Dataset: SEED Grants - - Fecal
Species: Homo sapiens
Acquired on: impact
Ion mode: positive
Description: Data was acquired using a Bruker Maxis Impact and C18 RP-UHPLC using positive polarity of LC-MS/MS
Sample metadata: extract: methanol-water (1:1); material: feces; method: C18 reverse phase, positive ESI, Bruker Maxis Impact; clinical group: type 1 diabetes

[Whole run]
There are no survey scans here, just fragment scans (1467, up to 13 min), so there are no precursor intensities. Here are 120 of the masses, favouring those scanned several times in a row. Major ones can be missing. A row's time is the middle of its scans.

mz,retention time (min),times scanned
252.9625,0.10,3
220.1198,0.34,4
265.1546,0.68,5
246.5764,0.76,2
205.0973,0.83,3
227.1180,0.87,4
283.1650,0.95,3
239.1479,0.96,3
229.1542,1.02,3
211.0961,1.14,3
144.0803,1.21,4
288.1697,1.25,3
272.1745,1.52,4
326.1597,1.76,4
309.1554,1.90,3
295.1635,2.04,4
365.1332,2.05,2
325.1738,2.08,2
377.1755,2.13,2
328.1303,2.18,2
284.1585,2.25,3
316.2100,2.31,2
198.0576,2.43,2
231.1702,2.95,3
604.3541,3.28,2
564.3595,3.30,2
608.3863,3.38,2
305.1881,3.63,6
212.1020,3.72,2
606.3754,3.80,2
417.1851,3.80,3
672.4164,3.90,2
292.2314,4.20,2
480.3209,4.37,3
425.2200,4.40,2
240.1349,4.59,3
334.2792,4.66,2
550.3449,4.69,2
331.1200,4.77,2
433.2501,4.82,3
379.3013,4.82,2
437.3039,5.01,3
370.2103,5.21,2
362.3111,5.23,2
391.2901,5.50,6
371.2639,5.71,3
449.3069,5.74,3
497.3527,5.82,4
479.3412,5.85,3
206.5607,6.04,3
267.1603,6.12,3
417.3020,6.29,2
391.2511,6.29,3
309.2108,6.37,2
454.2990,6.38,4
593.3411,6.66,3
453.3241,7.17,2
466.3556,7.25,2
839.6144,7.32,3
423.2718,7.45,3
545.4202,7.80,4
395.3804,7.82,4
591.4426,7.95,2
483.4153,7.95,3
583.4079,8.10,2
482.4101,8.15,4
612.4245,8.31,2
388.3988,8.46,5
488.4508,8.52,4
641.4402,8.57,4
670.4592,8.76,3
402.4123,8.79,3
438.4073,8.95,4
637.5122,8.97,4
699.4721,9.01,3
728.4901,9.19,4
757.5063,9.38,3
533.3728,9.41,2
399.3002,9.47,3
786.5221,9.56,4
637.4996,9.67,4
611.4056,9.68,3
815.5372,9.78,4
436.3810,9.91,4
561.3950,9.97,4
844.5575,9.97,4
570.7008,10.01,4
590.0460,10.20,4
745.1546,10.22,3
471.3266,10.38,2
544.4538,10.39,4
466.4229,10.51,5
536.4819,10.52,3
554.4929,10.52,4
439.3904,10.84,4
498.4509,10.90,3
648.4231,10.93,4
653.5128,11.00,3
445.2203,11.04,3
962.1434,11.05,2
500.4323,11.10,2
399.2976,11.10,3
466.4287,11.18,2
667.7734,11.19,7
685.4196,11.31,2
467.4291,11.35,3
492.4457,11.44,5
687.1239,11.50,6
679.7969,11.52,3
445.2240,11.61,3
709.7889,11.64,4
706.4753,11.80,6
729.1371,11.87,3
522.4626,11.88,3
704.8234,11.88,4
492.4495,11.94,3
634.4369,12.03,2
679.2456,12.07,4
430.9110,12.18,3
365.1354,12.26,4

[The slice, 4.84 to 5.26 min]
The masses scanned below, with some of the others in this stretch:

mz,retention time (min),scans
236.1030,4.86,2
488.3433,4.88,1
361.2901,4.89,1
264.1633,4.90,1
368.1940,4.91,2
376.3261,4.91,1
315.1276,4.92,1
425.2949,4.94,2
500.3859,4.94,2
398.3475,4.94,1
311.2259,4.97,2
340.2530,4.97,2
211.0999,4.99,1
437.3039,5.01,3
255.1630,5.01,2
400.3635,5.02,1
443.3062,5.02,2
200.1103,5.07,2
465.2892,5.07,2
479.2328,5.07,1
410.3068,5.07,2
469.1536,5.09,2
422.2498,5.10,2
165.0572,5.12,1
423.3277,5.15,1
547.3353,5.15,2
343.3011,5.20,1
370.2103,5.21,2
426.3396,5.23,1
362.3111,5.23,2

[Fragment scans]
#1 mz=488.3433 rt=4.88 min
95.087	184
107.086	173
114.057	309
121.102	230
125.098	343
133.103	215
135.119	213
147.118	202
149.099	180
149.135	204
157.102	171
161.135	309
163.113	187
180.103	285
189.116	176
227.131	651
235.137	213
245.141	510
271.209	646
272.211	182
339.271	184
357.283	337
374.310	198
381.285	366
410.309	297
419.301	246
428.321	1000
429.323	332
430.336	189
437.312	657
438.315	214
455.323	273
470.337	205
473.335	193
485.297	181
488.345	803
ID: Mass differences fit C2H4O2 to 428.321. By mass alone: 121.102 C9H13+, 107.086 C8H11+, 95.087 C7H11+. No confident formula. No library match.

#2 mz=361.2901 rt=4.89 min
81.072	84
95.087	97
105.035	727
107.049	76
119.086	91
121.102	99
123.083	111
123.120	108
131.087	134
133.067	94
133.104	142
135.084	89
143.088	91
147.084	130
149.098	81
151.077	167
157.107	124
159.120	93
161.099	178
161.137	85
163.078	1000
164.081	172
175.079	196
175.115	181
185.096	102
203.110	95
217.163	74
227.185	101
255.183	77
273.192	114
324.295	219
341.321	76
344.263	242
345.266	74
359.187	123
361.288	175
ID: Mass differences fit NH3 to 344.263. By mass alone: 121.102 C9H13+, 119.086 C9H11+, 95.087 C7H11+. No confident formula. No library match.

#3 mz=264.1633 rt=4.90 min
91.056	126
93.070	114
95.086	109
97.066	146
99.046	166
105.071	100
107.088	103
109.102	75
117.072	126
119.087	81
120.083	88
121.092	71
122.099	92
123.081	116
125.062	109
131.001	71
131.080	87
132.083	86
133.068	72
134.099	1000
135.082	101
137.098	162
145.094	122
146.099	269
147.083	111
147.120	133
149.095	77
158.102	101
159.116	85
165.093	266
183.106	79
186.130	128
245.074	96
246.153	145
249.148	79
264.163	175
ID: Mass differences fit H2O to 246.153. By mass alone: 131.080 C5H11N2O2+, 109.102 C8H13+. Formula candidates: C12H26NO3S+, score 0.46. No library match.

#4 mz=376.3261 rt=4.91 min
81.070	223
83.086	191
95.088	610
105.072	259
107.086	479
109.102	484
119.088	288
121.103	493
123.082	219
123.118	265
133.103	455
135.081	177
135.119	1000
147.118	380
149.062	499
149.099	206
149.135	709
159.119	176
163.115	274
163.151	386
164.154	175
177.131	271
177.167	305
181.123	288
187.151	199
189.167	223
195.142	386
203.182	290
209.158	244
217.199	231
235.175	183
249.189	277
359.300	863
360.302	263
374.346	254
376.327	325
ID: Mass differences fit NH3 to 359.300. By mass alone: 123.118 C9H15+, 121.103 C9H13+, 109.102 C8H13+, 107.086 C8H11+, 83.086 C6H11+. No confident formula. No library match.

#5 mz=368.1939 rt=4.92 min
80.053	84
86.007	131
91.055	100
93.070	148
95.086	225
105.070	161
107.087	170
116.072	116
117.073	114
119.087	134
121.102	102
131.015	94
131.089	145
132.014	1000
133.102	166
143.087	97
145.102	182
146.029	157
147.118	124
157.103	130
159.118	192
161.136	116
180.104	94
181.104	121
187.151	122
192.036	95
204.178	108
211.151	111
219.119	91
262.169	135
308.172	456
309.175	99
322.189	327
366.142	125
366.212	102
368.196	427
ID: Mass differences fit CH2O2 to 322.189, C2H4O2 to 308.172. By mass alone: 121.102 C9H13+, 116.072 C5H10NO2+, 107.087 C8H11+, 105.070 C8H9+, 95.086 C7H11+, 93.070 C7H9+. No confident formula. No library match.

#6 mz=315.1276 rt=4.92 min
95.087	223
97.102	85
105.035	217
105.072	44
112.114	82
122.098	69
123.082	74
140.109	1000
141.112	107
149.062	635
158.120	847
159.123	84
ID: By mass alone: 122.098 C8H12N+, 97.102 C7H13+, 95.087 C7H11+. No confident formula. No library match.

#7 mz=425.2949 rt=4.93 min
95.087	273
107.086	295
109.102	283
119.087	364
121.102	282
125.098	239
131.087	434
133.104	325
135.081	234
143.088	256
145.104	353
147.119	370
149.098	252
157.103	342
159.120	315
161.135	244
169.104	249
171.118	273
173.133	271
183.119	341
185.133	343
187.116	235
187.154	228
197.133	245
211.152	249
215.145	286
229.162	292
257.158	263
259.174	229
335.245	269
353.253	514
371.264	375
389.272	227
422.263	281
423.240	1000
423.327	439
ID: Ion formula probably C24H41O6+. The call may need more than this one scan. Much of the strong signal is not assigned to this ion.

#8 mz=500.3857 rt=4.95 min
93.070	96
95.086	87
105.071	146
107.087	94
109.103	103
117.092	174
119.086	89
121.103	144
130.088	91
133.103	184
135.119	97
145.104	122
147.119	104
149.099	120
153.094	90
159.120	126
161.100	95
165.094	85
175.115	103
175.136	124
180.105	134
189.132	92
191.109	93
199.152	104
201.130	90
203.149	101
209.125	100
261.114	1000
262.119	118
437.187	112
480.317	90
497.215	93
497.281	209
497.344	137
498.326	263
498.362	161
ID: Ion formula probably C24H54NO9+. The call may need more than this one scan.

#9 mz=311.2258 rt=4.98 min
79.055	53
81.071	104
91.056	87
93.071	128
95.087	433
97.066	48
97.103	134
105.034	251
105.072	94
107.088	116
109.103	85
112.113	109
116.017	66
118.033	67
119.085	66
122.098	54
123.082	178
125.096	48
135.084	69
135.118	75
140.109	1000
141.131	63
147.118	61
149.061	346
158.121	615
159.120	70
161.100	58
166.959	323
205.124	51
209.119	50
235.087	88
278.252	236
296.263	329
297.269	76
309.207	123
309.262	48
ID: By mass alone: 135.118 C10H15+, 122.098 C8H12N+, 112.113 C7H14N+, 109.103 C8H13+, 97.103 C7H13+, 95.087 C7H11+, 93.071 C7H9+, 81.071 C6H9+, 79.055 C6H7+. No confident formula. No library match.

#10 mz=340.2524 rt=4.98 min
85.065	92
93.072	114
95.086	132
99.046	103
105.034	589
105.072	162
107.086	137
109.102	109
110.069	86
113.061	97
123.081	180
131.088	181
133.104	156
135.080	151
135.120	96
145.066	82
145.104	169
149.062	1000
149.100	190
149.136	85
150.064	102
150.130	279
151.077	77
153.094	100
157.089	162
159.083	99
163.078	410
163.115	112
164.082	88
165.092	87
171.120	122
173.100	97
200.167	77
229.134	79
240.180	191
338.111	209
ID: Ion formula probably C19H34NO4+. A better scan would help confirm this. Much of the strong signal is not assigned to this ion.

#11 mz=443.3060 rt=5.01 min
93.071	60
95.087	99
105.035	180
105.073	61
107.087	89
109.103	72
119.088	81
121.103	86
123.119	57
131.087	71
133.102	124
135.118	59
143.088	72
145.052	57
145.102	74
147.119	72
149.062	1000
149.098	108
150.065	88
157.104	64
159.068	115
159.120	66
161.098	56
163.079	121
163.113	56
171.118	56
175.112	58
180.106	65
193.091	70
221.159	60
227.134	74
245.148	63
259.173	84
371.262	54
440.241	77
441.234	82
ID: By mass alone: 135.118 C10H15+, 121.103 C9H13+, 107.087 C8H11+, 95.087 C7H11+, 93.071 C7H9+. No confident formula. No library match.

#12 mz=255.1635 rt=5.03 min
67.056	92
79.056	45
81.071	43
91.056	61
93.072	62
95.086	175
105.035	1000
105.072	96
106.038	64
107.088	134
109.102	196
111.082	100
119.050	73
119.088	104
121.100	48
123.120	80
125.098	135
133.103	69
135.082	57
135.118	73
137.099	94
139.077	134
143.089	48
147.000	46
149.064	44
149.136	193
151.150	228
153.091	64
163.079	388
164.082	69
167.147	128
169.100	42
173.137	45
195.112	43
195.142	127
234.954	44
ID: Mass differences fit C2H4O2 to 195.142. By mass alone: 135.118 C10H15+, 109.102 C8H13+, 95.086 C7H11+, 67.056 C5H7+. No confident formula. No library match.

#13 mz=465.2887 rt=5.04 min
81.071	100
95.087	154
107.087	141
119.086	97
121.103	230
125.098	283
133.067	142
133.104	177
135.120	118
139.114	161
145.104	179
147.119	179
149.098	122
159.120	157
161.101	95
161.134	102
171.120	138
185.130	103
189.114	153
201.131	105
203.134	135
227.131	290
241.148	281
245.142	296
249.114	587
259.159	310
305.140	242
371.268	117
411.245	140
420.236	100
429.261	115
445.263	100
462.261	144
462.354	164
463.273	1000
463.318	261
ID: By mass alone: 125.098 C8H13O+, 107.087 C8H11+, 95.087 C7H11+, 81.071 C6H9+. No confident formula. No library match.

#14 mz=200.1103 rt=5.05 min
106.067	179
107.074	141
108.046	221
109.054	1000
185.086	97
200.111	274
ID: Formula only (level 4): ion C10H18NOS+; adduct uncertain.

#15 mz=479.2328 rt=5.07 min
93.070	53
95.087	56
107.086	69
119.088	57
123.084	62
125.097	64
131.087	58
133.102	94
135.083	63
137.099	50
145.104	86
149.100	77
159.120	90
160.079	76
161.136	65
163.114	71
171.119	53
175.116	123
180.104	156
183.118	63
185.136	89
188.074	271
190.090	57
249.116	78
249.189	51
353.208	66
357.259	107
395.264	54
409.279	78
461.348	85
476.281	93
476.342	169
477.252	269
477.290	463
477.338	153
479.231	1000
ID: By mass alone: 107.086 C8H11+, 95.087 C7H11+, 93.070 C7H9+. No confident formula. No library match.

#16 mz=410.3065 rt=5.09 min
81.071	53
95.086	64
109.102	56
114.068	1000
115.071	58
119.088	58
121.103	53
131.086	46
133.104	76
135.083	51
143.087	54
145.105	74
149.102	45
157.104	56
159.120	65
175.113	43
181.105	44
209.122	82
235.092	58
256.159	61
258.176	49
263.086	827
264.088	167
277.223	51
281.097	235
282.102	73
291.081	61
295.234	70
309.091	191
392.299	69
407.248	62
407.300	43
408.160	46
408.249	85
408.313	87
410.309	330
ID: By mass alone: 109.102 C8H13+, 95.086 C7H11+, 81.071 C6H9+. No confident formula. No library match.

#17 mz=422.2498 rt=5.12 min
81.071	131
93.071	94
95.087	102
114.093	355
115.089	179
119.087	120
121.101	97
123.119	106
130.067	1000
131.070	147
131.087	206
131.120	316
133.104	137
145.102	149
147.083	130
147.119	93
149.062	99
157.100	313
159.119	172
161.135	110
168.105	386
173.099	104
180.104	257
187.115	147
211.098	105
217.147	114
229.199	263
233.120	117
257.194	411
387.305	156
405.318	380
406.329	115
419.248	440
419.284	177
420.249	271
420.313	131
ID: By mass alone: 131.120 C6H15N2O+, 121.101 C9H13+, 114.093 C6H12NO+, 95.087 C7H11+, 93.071 C7H9+, 81.071 C6H9+. No confident formula. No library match.

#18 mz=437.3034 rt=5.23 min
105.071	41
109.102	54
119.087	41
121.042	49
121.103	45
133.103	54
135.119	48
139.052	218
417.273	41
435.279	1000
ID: Ion formula probably C29H41O3+. The call may need more than this one scan. Much of the strong signal is not assigned to this ion.

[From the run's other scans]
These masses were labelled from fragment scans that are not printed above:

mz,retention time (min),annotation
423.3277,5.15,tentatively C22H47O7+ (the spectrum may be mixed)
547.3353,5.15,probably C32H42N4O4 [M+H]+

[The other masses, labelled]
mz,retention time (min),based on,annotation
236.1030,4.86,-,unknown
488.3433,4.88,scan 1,unknown
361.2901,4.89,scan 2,unknown
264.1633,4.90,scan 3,unknown
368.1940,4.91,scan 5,unknown
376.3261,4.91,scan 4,unknown
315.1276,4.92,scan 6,unknown
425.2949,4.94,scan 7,tentatively C24H41O6+ (the spectrum may be mixed)
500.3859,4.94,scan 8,tentatively C24H54NO9+
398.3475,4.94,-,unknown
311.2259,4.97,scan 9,unknown
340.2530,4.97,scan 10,tentatively C19H34NO4+ (the spectrum may be mixed)
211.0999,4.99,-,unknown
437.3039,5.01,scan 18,tentatively C29H41O3+ (the spectrum may be mixed)
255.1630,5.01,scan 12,unknown
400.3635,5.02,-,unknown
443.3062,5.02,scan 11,unknown
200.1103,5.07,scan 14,C10H18NOS+
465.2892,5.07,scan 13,unknown
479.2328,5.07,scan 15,unknown
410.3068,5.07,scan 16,unknown
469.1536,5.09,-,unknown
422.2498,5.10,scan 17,unknown
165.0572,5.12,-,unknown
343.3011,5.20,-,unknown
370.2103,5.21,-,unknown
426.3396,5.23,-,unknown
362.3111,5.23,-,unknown